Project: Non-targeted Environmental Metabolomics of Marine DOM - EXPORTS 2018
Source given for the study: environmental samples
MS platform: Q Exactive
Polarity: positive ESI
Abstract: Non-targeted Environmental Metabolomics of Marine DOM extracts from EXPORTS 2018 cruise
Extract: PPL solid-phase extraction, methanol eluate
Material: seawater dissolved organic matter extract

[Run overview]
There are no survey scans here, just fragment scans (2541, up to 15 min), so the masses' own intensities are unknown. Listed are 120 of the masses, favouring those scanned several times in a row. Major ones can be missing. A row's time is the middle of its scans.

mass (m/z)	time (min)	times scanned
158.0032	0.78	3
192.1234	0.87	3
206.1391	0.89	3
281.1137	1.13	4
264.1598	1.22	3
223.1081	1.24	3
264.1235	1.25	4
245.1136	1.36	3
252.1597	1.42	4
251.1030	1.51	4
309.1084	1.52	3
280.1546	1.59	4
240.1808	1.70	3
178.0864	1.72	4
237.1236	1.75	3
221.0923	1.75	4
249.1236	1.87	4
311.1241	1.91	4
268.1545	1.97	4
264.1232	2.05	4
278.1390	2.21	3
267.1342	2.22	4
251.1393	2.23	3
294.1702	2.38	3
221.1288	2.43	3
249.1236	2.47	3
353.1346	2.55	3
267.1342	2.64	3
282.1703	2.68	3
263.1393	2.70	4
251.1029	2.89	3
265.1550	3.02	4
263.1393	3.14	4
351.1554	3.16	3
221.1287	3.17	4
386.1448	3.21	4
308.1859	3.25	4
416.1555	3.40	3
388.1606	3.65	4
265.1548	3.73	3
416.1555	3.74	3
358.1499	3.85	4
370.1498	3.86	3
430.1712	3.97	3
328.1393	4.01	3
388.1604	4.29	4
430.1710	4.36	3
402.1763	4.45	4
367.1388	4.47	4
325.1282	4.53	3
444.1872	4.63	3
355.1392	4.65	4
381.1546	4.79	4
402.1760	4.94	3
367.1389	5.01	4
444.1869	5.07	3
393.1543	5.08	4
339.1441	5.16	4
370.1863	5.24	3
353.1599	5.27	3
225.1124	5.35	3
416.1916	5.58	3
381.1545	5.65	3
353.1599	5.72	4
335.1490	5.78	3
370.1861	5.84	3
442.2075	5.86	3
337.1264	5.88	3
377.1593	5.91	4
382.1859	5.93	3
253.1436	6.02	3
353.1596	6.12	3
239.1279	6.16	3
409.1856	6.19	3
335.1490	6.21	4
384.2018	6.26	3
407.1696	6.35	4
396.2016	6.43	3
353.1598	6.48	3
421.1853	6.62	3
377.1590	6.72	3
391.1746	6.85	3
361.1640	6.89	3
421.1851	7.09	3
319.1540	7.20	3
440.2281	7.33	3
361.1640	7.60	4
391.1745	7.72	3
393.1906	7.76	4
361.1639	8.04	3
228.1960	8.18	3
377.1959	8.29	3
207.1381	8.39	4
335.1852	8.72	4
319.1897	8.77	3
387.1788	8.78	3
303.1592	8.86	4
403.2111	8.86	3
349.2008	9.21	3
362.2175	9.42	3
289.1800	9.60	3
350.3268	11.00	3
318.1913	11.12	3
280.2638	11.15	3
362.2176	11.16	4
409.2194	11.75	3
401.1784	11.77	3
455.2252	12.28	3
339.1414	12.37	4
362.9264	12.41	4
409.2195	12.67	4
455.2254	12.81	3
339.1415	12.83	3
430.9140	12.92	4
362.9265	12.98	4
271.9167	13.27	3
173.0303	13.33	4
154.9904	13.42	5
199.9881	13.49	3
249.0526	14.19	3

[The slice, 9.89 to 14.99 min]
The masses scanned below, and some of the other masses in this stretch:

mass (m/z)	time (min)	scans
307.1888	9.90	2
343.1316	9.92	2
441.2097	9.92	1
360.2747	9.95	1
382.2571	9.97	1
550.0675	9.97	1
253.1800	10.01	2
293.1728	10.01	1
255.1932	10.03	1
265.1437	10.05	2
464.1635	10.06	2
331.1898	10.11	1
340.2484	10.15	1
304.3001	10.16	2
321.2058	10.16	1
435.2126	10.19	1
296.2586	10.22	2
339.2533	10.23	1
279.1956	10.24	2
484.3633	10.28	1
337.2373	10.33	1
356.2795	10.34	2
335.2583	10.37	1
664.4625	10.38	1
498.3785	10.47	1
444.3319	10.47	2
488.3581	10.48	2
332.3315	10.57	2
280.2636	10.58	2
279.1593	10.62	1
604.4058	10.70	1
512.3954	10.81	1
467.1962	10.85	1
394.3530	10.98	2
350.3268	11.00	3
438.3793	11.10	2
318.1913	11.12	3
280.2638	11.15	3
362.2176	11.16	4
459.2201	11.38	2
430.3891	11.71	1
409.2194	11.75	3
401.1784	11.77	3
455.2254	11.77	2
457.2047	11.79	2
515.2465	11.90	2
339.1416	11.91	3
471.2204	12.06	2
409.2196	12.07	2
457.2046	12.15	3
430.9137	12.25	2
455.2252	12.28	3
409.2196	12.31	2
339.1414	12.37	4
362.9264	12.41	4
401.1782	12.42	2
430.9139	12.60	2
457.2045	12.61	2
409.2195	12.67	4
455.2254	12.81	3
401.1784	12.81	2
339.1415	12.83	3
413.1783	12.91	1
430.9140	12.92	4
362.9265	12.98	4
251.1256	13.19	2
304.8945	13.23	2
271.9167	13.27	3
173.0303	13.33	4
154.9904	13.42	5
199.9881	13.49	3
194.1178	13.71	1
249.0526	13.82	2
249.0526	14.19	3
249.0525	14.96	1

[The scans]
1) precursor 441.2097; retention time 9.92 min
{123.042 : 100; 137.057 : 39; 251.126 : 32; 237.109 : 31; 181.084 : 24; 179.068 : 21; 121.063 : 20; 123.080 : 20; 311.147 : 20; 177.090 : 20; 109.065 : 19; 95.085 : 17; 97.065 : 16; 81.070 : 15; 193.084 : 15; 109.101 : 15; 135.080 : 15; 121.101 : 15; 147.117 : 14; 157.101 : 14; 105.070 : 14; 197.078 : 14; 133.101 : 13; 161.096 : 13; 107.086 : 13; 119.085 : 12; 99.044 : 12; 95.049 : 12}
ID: Likely formula C20H34O9 ([M+Na]+, ion C20H34NaO9+). (p = 0.77).
Peaks:
  311.147 = C14H24NaO6+
  251.126 = C12H20NaO4+
  237.109 = C11H18NaO4+
  197.078 = C8H14NaO4+
  193.084 = C9H14NaO3+
  181.084 = C8H14NaO3+
  179.068 = C8H12NaO3+
  177.090 = C9H14NaO2+
  161.096 = C11H13O+
  157.101 = C12H13+
  147.117 = C11H15+
  137.057 = C6H10NaO2+
  135.080 = C9H11O+
  133.101 = C10H13+
  123.042 = C5H8NaO2+
  121.101 = C9H13+
  121.063 = C6H10NaO+
  119.085 = C9H11+
  109.101 = C8H13+
  109.065 = C7H9O+
  107.086 = C8H11+
  105.070 = C8H9+
  99.044 = C5H7O2+
  97.065 = C6H9O+
  95.085 = C7H11+
  95.049 = C6H7O+
  81.070 = C6H9+

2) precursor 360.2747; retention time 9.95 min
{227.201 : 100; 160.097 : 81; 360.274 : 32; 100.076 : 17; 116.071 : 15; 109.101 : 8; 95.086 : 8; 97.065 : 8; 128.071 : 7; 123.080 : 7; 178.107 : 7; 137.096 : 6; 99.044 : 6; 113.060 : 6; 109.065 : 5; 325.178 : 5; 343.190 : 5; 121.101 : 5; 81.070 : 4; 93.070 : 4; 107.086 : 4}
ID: Likely formula C19H37NO5 ([M+H]+, ion C19H38NO5+). (p = 0.92).
Peaks:
  360.274 = C19H38NO5+ precursor
  227.201 = C14H27O2+
  178.107 = C7H16NO4+
  160.097 = C7H14NO3+
  137.096 = C9H13O+
  128.071 = C6H10NO2+
  121.101 = C9H13+
  116.071 = C5H10NO2+
  113.060 = C6H9O2+
  109.101 = C8H13+
  109.065 = C7H9O+
  107.086 = C8H11+
  100.076 = C5H10NO+
  99.044 = C5H7O2+
  97.065 = C6H9O+
  95.086 = C7H11+
  93.070 = C7H9+
  81.070 = C6H9+

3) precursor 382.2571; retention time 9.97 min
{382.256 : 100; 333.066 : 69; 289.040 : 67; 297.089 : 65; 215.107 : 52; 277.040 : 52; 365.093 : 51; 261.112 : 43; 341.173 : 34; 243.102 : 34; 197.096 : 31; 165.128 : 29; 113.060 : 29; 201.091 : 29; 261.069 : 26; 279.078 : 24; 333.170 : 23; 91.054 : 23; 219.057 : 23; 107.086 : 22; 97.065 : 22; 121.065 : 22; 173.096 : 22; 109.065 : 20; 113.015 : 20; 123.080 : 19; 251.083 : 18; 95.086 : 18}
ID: Comes out with scan 2, and the two masses fit one molecule, C19H37NO5, as [M+H]+ there and [M+Na]+ here. That would make the ion C19H37NNaO5+.

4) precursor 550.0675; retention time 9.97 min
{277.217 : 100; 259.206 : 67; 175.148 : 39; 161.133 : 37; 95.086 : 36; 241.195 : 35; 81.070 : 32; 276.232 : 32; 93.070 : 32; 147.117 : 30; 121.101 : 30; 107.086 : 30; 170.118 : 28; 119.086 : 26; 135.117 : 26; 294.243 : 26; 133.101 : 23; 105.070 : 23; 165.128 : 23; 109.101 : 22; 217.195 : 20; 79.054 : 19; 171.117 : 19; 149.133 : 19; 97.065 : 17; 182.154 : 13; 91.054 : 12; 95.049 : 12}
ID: Fragments with one fitting formula: 171.117 C13H15+, 170.118 C9H16NO2+, 165.128 C11H17O+, 161.133 C12H17+, 149.133 C11H17+, 147.117 C11H15+, 135.117 C10H15+, 133.101 C10H13+, 121.101 C9H13+, 119.086 C9H11+, 109.101 C8H13+, 107.086 C8H11+, 105.070 C8H9+, 97.065 C6H9O+, 95.086 C7H11+, 95.049 C6H7O+, 93.070 C7H9+, 91.054 C7H7+, 81.070 C6H9+, 79.054 C6H7+.

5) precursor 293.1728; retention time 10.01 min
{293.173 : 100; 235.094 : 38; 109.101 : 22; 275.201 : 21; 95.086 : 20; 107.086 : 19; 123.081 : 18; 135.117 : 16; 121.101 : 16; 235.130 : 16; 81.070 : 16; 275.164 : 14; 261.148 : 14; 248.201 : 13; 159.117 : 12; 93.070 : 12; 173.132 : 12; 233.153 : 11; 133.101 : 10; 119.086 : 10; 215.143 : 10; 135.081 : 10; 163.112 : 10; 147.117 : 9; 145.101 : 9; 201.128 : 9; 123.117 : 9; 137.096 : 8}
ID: Likely formula C15H26O4 ([M+Na]+, ion C15H26NaO4+). (p = 0.94).
Peaks:
  293.173 = C15H26NaO4+ precursor
  235.130 = C12H20NaO3+ (C3H6O lost)
  235.094 = C11H16NaO4+ (C4H10 lost)
  233.153 = C15H21O2+
  215.143 = C15H19O+
  201.128 = C14H17O+
  173.132 = C13H17+
  163.112 = C11H15O+
  159.117 = C12H15+
  147.117 = C11H15+
  145.101 = C11H13+
  137.096 = C9H13O+
  135.117 = C10H15+
  135.081 = C9H11O+
  133.101 = C10H13+
  123.117 = C9H15+
  121.101 = C9H13+
  119.086 = C9H11+
  109.101 = C8H13+
  107.086 = C8H11+
  95.086 = C7H11+
  93.070 = C7H9+
  81.070 = C6H9+

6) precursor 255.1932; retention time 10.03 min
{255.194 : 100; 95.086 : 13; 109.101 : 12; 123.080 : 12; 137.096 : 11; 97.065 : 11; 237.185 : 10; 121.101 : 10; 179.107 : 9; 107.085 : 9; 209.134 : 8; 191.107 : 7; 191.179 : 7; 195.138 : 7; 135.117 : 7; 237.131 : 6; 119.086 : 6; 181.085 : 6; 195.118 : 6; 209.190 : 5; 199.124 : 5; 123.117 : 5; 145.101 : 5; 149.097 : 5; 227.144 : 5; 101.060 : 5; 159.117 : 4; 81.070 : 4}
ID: Ion formula probably C13H28NaO3+. This ion alone may not settle the call.

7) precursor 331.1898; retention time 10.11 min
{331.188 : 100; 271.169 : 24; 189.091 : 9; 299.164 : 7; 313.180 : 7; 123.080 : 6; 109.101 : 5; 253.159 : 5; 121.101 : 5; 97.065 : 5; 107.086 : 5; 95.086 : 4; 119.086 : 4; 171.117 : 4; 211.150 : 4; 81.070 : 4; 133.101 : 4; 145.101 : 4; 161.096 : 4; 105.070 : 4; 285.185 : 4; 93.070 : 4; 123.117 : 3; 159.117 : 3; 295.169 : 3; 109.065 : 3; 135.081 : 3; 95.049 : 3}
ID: Mass differences fit H2O to 313.180, CH4O to 299.164, CH2O2 to 285.185, C2H4O2 to 271.169. Candidate ion formulas, none certain: C20H27O4+, score 0.87. If C20H27O4+: assigned product ions: 313.180 C20H25O3+, 299.164 C19H23O3+, 295.169 C20H23O2+, 285.185 C19H25O2+, 271.169 C18H23O2+, 253.159 C18H21O+, 189.091 C12H13O2+, 171.117 C13H15+, 161.096 C11H13O+, 159.117 C12H15+, 145.101 C11H13+, 135.081 C9H11O+, 133.101 C10H13+, 123.117 C9H15+, 121.101 C9H13+, 119.086 C9H11+, 109.101 C8H13+, 109.065 C7H9O+, 107.086 C8H11+, 105.070 C8H9+, 97.065 C6H9O+, 95.086 C7H11+, 95.049 C6H7O+, 93.070 C7H9+, 81.070 C6H9+. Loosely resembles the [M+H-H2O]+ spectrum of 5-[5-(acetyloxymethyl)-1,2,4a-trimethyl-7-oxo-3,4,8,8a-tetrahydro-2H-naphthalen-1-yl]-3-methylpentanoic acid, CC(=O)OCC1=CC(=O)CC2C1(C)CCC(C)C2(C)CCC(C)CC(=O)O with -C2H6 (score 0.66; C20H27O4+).

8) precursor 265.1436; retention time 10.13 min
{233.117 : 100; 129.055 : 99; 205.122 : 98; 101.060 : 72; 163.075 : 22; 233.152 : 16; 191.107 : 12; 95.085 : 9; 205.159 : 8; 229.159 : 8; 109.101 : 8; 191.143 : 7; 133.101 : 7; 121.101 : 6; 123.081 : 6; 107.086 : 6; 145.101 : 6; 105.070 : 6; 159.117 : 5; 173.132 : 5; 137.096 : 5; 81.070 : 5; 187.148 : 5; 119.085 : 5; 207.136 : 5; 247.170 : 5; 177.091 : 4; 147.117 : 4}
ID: Likely formula C15H20O4 ([M+H]+, ion C15H21O4+). (p = 0.99).
Peaks:
  233.117 = C14H17O3+ (CH4O lost)
  205.122 = C13H17O2+ (C2H4O2 lost)
  191.143 = C13H19O+ (C2H2O3 lost)
  191.107 = C12H15O2+ (C3H6O2 lost)
  187.148 = C14H19+ (CH2O4 lost)
  177.091 = C11H13O2+ (C4H8O2 lost)
  173.132 = C13H17+ (C2H4O4 lost)
  163.075 = C10H11O2+
  159.117 = C12H15+
  147.117 = C11H15+
  145.101 = C11H13+
  137.096 = C9H13O+
  133.101 = C10H13+
  129.055 = C6H9O3+
  121.101 = C9H13+
  119.085 = C9H11+
  109.101 = C8H13+
  107.086 = C8H11+
  105.070 = C8H9+
  101.060 = C5H9O2+
  95.085 = C7H11+
  81.070 = C6H9+

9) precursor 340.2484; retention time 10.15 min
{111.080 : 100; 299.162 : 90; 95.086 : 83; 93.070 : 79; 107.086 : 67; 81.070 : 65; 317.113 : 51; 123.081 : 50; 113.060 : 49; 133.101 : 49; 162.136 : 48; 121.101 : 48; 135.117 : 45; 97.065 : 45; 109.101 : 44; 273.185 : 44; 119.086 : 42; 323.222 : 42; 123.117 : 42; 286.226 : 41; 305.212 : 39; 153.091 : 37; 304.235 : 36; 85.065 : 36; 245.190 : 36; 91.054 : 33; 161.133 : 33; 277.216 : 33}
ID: Likely formula C19H30O4 ([M+NH4]+, ion C19H34NO4+). (p = 0.89).
Peaks:
  323.222 = C19H31O4+ (NH3 lost)
  305.212 = C19H29O3+ (H2O + NH3 lost)
  277.216 = C18H29O2+ (CH5NO2 lost)
  273.185 = C18H25O2+
  245.190 = C17H25O+
  161.133 = C12H17+
  153.091 = C9H13O2+
  135.117 = C10H15+
  133.101 = C10H13+
  123.117 = C9H15+
  121.101 = C9H13+
  119.086 = C9H11+
  113.060 = C6H9O2+
  111.080 = C7H11O+
  109.101 = C8H13+
  107.086 = C8H11+
  97.065 = C6H9O+
  95.086 = C7H11+
  93.070 = C7H9+
  91.054 = C7H7+
  85.065 = C5H9O+
  81.070 = C6H9+

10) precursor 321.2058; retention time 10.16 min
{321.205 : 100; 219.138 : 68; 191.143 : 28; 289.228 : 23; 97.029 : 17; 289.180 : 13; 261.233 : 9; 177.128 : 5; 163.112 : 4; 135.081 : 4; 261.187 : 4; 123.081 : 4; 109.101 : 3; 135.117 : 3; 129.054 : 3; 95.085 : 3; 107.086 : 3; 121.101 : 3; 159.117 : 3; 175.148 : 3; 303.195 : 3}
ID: The ion is C19H29O4+. (p = 0.99).
Peaks:
  321.205 = C19H29O4+ precursor
  303.195 = C19H27O3+ (H2O lost)
  289.180 = C18H25O3+ (CH4O lost)
  219.138 = C14H19O2+
  191.143 = C13H19O+
  177.128 = C12H17O+
  175.148 = C13H19+
  163.112 = C11H15O+
  159.117 = C12H15+
  135.117 = C10H15+
  135.081 = C9H11O+
  129.054 = C6H9O3+
  121.101 = C9H13+
  109.101 = C8H13+
  107.086 = C8H11+
  97.029 = C5H5O2+
  95.085 = C7H11+

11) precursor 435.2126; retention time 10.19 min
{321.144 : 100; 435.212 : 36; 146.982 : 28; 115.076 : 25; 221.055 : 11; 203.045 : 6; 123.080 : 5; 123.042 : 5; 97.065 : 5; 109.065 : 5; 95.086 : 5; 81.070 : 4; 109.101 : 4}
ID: Likely formula C18H37O8P ([M+Na]+, ion C18H37NaO8P+). (p = 0.92).
Peaks:
  435.212 = C18H37NaO8P+ precursor
  321.144 = C12H27NaO6P+
  221.055 = C6H15NaO5P+
  203.045 = C6H13NaO4P+
  146.982 = C2H5NaO4P+
  123.042 = C5H8NaO2+
  115.076 = C6H11O2+
  109.101 = C8H13+
  109.065 = C7H9O+
  97.065 = C6H9O+
  95.086 = C7H11+
  81.070 = C6H9+
Possible structures for C18H37O8P [M+Na]+ (probability):
  bis(2-butoxyethyl) 2-(4-oxobutoxy)ethyl phosphate, CCCCOCCOP(=O)(OCCOCCCC)OCCOCCCC=O (11%)
  CCCCOCCOP(=O)(OCCOCCCC)OCCOC(=O)CCC (in silico) (8%)
  CCCCOCCOP(=O)(OCCOCCCC)OCCOC(=O)C(C)C (in silico) (3%)
  not listed (78%)

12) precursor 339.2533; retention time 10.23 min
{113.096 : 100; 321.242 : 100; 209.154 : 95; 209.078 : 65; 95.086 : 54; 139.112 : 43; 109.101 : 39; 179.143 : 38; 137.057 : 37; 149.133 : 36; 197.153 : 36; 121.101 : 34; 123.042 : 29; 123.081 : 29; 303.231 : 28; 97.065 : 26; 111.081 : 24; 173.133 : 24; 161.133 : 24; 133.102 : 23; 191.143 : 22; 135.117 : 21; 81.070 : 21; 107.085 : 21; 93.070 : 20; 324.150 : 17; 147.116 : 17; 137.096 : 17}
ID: The ion is C20H35O4+. (p = 1.00).
Peaks:
  321.242 = C20H33O3+ (H2O lost)
  209.154 = C13H21O2+
  197.153 = C12H21O2+
  191.143 = C13H19O+
  179.143 = C12H19O+
  173.133 = C13H17+
  161.133 = C12H17+
  149.133 = C11H17+
  147.116 = C11H15+
  139.112 = C9H15O+
  137.096 = C9H13O+
  135.117 = C10H15+
  133.102 = C10H13+
  121.101 = C9H13+
  113.096 = C7H13O+
  111.081 = C7H11O+
  109.101 = C8H13+
  107.085 = C8H11+
  97.065 = C6H9O+
  95.086 = C7H11+
  93.070 = C7H9+
  81.070 = C6H9+

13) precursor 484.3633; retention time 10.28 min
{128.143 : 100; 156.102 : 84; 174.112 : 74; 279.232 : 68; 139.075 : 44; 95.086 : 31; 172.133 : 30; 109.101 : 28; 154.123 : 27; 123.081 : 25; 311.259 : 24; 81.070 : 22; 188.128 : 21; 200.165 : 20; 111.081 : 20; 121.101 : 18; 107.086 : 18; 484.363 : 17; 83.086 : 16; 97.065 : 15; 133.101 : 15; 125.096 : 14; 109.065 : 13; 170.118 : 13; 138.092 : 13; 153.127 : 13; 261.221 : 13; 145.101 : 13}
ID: Ion formula probably C27H50NO6+. (p = 0.84).
Peaks:
  484.363 = C27H50NO6+ precursor
  311.259 = C19H35O3+
  279.232 = C18H31O2+
  261.221 = C18H29O+
  200.165 = C11H22NO2+
  188.128 = C9H18NO3+
  174.112 = C8H16NO3+
  172.133 = C9H18NO2+
  170.118 = C9H16NO2+
  156.102 = C8H14NO2+
  154.123 = C9H16NO+
  153.127 = C10H17O+
  145.101 = C11H13+
  139.075 = C8H11O2+
  138.092 = C8H12NO+
  133.101 = C10H13+
  128.143 = C8H18N+
  125.096 = C8H13O+
  121.101 = C9H13+
  111.081 = C7H11O+
  109.101 = C8H13+
  109.065 = C7H9O+
  107.086 = C8H11+
  97.065 = C6H9O+
  95.086 = C7H11+
  83.086 = C6H11+
  81.070 = C6H9+

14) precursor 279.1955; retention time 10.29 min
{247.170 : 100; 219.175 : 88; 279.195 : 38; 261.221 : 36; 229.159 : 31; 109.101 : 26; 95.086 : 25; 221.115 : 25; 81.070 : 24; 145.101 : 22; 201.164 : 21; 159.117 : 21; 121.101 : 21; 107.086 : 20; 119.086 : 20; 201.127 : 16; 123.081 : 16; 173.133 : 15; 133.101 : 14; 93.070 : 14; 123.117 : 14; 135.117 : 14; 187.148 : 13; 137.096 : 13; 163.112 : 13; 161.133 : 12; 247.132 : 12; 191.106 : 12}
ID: The ion is C17H27O3+. (p = 1.00).
Peaks:
  279.195 = C17H27O3+ precursor
  247.170 = C16H23O2+ (CH4O lost)
  229.159 = C16H21O+
  219.175 = C15H23O+ (C2H4O2 lost)
  201.164 = C15H21+ (C2H6O3 lost)
  201.127 = C14H17O+
  191.106 = C12H15O2+ (C5H12O lost)
  187.148 = C14H19+ (C3H8O3 lost)
  173.133 = C13H17+
  163.112 = C11H15O+
  161.133 = C12H17+
  159.117 = C12H15+
  145.101 = C11H13+
  137.096 = C9H13O+
  135.117 = C10H15+
  133.101 = C10H13+
  123.117 = C9H15+
  121.101 = C9H13+
  119.086 = C9H11+
  109.101 = C8H13+
  107.086 = C8H11+
  95.086 = C7H11+
  93.070 = C7H9+
  81.070 = C6H9+

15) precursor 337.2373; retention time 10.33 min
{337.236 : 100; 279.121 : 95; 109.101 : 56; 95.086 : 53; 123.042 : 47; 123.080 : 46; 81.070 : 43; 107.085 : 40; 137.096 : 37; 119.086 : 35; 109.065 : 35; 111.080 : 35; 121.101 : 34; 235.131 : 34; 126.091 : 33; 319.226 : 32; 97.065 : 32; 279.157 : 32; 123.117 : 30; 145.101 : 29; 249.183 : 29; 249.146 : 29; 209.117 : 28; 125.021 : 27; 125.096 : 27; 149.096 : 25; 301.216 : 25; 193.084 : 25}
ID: The ion is C20H33O4+. (p = 0.98).
Peaks:
  337.236 = C20H33O4+ precursor
  319.226 = C20H31O3+ (H2O lost)
  301.216 = C20H29O2+ (2 H2O lost)
  209.117 = C12H17O3+
  149.096 = C10H13O+
  145.101 = C11H13+
  137.096 = C9H13O+
  125.096 = C8H13O+
  123.117 = C9H15+
  121.101 = C9H13+
  119.086 = C9H11+
  111.080 = C7H11O+
  109.101 = C8H13+
  109.065 = C7H9O+
  107.085 = C8H11+
  97.065 = C6H9O+
  95.086 = C7H11+
  81.070 = C6H9+

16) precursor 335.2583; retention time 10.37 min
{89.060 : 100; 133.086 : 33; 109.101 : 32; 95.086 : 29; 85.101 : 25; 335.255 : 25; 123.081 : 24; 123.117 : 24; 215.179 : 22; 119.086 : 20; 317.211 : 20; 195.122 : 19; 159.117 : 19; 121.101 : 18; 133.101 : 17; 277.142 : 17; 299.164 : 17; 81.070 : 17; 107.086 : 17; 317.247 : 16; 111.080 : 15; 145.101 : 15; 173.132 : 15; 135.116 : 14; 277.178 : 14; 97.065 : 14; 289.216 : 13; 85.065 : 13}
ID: Likely formula C21H34O3 ([M+H]+, ion C21H35O3+). (p = 0.93).
Peaks:
  335.255 = C21H35O3+ precursor
  317.247 = C21H33O2+ (H2O lost)
  289.216 = C19H29O2+ (C2H6O lost)
  215.179 = C16H23+
  173.132 = C13H17+
  159.117 = C12H15+
  145.101 = C11H13+
  135.116 = C10H15+
  133.101 = C10H13+
  123.117 = C9H15+
  121.101 = C9H13+
  119.086 = C9H11+
  111.080 = C7H11O+
  109.101 = C8H13+
  107.086 = C8H11+
  97.065 = C6H9O+
  95.086 = C7H11+
  85.101 = C6H13+
  85.065 = C5H9O+
  81.070 = C6H9+
Possible structures for C21H34O3 [M+H]+ (probability):
  CCC1(O)CC23CCC4C(C)(OC=O)CCCC4(C)C2CCC1C3 (10%)
  CCC(C)C(=O)OC1CC(O)C=C2C=CC(C)C(CCC(C)C)C21 (6%)
  CC(=O)OC1(C)CCCC2(C)C3CCC4CC3(CCC12)CC4(C)O (4%)
  COC(=O)C1(C)CCCC2(C)C3CCC4(C)CC3(CCC12)CC4O (3%)
  not listed (77%)

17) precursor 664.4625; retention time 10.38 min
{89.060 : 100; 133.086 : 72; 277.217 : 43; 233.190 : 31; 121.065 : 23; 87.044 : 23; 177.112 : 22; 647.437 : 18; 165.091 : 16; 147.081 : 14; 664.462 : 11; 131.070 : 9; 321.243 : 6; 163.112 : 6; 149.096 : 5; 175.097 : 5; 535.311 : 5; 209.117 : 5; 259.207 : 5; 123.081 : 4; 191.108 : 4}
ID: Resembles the [M+NH4]+ spectrum of Nonoxynol-9 (CCCCCCCCCc1ccc(OCCOCCOCCOCCOCCOCCOCCOCCOCCO)cc1, m/z 634.4525); the precursor differs by +CH2O. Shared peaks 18, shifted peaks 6. Likely C34H62O11, observed as [M+NH4]+. The formula is firmer than the structure.
Peaks:
  664.462 = C34H66NO11+ precursor
  647.437 = C34H63O11+ (NH3 lost)
  321.243 = C20H33O3+
  277.217 = C18H29O2+
  209.117 = C12H17O3+
  191.108 = C12H15O2+
  177.112 = C8H17O4+
  175.097 = C8H15O4+
  165.091 = C10H13O2+
  163.112 = C11H15O+
  149.096 = C10H13O+
  147.081 = C10H11O+
  133.086 = C6H13O3+
  131.070 = C6H11O3+
  121.065 = C8H9O+
  89.060 = C4H9O2+
  87.044 = C4H7O2+

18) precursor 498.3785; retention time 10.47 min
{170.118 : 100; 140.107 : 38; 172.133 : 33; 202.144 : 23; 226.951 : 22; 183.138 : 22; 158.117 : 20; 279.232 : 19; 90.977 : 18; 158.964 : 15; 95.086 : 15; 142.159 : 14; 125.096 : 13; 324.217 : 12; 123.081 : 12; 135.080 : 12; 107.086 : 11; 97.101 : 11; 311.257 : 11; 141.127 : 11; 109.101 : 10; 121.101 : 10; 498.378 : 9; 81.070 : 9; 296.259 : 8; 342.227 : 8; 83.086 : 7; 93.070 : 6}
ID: The ion is C28H52NO6+. (p = 0.98).
Peaks:
  498.378 = C28H52NO6+ precursor
  342.227 = C18H32NO5+
  324.217 = C18H30NO4+
  311.257 = C19H35O3+
  296.259 = C18H34NO2+
  279.232 = C18H31O2+
  202.144 = C10H20NO3+
  183.138 = C11H19O2+
  172.133 = C9H18NO2+
  170.118 = C9H16NO2+
  158.117 = C8H16NO2+
  142.159 = C9H20N+
  141.127 = C9H17O+
  140.107 = C8H14NO+
  135.080 = C9H11O+
  125.096 = C8H13O+
  121.101 = C9H13+
  109.101 = C8H13+
  107.086 = C8H11+
  97.101 = C7H13+
  95.086 = C7H11+
  93.070 = C7H9+
  83.086 = C6H11+
  81.070 = C6H9+

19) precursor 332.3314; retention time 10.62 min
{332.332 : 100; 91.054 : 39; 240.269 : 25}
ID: The ion is C23H42N+. (p = 1.00).
Peaks:
  332.332 = C23H42N+ precursor
  240.269 = C16H34N+ (C7H8 lost)
  91.054 = C7H7+

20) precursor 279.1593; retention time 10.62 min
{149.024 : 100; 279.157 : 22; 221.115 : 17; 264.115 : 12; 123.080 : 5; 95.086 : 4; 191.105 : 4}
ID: Tentative: Dibutyl phthalate (C16H22O4, [M+H]+), CCCCOC(=O)c1ccccc1C(=O)OCCCC, or a close isomer.
Peaks:
  279.157 = C16H23O4+ precursor
  149.024 = C8H5O3+
  95.086 = C7H11+

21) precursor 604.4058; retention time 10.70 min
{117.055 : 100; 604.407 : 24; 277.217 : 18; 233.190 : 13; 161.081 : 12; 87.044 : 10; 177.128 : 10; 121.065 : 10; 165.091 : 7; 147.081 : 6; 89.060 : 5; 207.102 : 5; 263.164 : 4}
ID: Likely formula C31H54O10 ([M+NH4]+, ion C31H58NO10+). (p = 0.98).
Peaks:
  604.407 = C31H58NO10+ precursor
  277.217 = C18H29O2+
  263.164 = C16H23O3+
  233.190 = C16H25O+
  207.102 = C12H15O3+
  177.128 = C12H17O+
  165.091 = C10H13O2+
  161.081 = C7H13O4+
  147.081 = C10H11O+
  121.065 = C8H9O+
  117.055 = C5H9O3+
  89.060 = C4H9O2+
  87.044 = C4H7O2+
Possible structures for C31H54O10 [M+NH4]+ (probability):
  COC(=O)COCCOCCOCCOCCOCCOCCOCCOc1ccc(C(C)(C)CC(C)(C)C)cc1 (in silico) (17%)
  CCCCCCCCc1ccc(OCCOCCOCCOCCOCCOCCOCCOCC(=O)OC)cc1 (10%)
  not listed (73%)

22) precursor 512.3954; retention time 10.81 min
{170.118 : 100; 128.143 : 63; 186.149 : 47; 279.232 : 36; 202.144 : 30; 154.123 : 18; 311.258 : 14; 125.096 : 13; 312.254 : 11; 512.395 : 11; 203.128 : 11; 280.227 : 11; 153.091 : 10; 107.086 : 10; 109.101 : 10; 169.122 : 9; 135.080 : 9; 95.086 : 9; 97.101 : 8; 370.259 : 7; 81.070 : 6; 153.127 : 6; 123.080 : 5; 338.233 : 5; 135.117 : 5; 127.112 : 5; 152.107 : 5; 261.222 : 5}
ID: Likely formula C29H53NO6 ([M+H]+, ion C29H54NO6+). (p = 0.83).
Peaks:
  512.395 = C29H54NO6+ precursor
  370.259 = C20H36NO5+
  338.233 = C19H32NO4+
  312.254 = C18H34NO3+
  311.258 = C19H35O3+
  280.227 = C17H30NO2+
  279.232 = C18H31O2+
  261.222 = C18H29O+
  203.128 = C10H19O4+
  202.144 = C10H20NO3+
  186.149 = C10H20NO2+
  170.118 = C9H16NO2+
  169.122 = C10H17O2+
  154.123 = C9H16NO+
  153.127 = C10H17O+
  153.091 = C9H13O2+
  152.107 = C9H14NO+
  135.117 = C10H15+
  135.080 = C9H11O+
  128.143 = C8H18N+
  127.112 = C8H15O+
  125.096 = C8H13O+
  109.101 = C8H13+
  107.086 = C8H11+
  97.101 = C7H13+
  95.086 = C7H11+
  81.070 = C6H9+

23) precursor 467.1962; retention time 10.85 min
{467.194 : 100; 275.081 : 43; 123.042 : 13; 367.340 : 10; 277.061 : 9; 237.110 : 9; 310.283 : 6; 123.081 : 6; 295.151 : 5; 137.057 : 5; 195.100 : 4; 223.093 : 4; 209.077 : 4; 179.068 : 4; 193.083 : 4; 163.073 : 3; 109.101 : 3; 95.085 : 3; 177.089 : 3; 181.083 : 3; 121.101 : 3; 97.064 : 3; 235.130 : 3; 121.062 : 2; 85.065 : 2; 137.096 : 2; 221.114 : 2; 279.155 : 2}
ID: Fragments with one fitting formula: 137.096 C9H13O+, 121.101 C9H13+, 109.101 C8H13+, 97.064 C6H9O+, 95.085 C7H11+, 85.065 C5H9O+.

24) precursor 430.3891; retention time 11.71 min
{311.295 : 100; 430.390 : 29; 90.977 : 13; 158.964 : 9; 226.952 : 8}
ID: [M]+ of C25H52NO4; a weak lead is bis(2-hydroxyethyl)-methyl-(2-octadecanoyloxyethyl)azanium, CCCCCCCCCCCCCCCCCC(=O)OCC[N+](C)(CCO)CCO or something close to it. (p = 0.56).
Peaks:
  430.390 = C25H52NO4+ precursor
  311.295 = C20H39O2+

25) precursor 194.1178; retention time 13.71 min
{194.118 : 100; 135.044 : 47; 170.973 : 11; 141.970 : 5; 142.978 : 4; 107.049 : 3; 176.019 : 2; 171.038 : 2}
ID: Ion formula probably C11H16NO2+. The call may need more than this one scan. (p = 0.76).
Peaks:
  194.118 = C11H16NO2+ precursor
  135.044 = C8H7O2+ (C3H9N lost)
  107.049 = C7H7O+ (C4H9NO lost)

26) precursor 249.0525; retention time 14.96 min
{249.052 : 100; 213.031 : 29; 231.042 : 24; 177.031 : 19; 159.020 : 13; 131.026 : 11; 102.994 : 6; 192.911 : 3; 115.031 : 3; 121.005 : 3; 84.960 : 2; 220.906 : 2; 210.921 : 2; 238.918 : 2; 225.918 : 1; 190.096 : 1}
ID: Reads as calcium adduct ion (CaC7H15NO6+). (p = 0.61)

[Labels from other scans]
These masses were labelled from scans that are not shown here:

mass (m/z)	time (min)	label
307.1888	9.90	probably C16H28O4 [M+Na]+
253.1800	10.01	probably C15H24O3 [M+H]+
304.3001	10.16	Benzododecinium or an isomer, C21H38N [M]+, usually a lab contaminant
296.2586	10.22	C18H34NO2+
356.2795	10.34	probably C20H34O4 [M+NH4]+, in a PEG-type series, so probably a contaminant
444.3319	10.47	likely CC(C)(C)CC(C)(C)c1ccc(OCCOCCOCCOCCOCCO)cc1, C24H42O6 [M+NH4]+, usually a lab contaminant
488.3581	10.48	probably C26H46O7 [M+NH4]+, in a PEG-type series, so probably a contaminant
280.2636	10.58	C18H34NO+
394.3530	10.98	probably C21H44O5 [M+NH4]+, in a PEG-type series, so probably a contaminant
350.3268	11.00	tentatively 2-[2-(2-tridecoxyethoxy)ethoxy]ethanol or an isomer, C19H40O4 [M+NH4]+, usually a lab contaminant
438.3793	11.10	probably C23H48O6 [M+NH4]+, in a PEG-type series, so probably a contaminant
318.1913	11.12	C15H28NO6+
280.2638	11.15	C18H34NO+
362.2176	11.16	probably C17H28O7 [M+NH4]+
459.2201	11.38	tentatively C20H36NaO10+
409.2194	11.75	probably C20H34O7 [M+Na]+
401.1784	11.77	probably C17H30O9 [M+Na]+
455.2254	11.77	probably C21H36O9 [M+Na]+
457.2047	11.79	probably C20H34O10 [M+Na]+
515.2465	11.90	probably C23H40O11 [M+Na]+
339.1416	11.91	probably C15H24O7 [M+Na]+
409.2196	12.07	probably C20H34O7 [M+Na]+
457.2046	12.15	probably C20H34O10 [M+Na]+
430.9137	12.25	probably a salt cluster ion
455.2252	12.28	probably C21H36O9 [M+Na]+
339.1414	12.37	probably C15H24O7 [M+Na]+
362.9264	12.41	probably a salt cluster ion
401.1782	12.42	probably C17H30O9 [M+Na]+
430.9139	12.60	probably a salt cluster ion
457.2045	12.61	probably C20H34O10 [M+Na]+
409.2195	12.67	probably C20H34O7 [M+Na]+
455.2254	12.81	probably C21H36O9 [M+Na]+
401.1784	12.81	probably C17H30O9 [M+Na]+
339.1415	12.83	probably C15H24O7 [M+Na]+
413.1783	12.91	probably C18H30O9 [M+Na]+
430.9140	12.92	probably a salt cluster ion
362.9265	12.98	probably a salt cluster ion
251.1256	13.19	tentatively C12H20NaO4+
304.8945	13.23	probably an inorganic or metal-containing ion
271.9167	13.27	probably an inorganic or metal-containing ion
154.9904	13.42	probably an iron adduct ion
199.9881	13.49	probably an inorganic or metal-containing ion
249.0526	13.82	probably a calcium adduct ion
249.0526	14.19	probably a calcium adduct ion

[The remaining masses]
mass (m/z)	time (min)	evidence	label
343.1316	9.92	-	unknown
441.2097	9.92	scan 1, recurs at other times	probably C20H34O9 [M+Na]+ (perhaps background, or a peak's tail)
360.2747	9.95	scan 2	probably C19H37NO5 [M+H]+
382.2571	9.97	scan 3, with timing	probably [M+Na]+ of the molecule that gives 360.2747 (C19H37NO5)
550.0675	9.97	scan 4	unknown
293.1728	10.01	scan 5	probably C15H26O4 [M+Na]+
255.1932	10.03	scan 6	tentatively C13H28NaO3+
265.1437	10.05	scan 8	probably C15H20O4 [M+H]+
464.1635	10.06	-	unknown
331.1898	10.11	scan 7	unknown
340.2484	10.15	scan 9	probably C19H30O4 [M+NH4]+
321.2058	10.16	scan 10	C19H29O4+
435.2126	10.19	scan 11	probably C18H37O8P [M+Na]+
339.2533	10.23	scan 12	C20H35O4+
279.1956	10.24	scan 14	C17H27O3+
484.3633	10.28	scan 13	tentatively C27H50NO6+
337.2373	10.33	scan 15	C20H33O4+
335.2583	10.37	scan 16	probably C21H34O3 [M+H]+
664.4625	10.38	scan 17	probably C34H62O11 [M+NH4]+, in a PEG-type series, so probably a contaminant
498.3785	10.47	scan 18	C28H52NO6+
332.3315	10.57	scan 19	C23H42N+
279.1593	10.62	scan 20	tentatively Dibutyl phthalate or an isomer, C16H22O4 [M+H]+, usually a lab contaminant
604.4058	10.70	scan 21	probably C31H54O10 [M+NH4]+
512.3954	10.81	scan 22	probably C29H53NO6 [M+H]+
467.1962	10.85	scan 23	unknown
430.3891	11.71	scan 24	tentatively bis(2-hydroxyethyl)-methyl-(2-octadecanoyloxyethyl)azanium or an isomer, C25H52NO4 [M]+, usually a lab contaminant
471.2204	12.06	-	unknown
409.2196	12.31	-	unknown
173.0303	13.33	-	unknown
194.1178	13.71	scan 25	tentatively C11H16NO2+
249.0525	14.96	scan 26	probably a calcium adduct ion

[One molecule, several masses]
- At 9.95 min, 2 masses probably come from one molecule, C19H37NO5: 360.2747 [M+H]+ and 382.2571 [M+Na]+.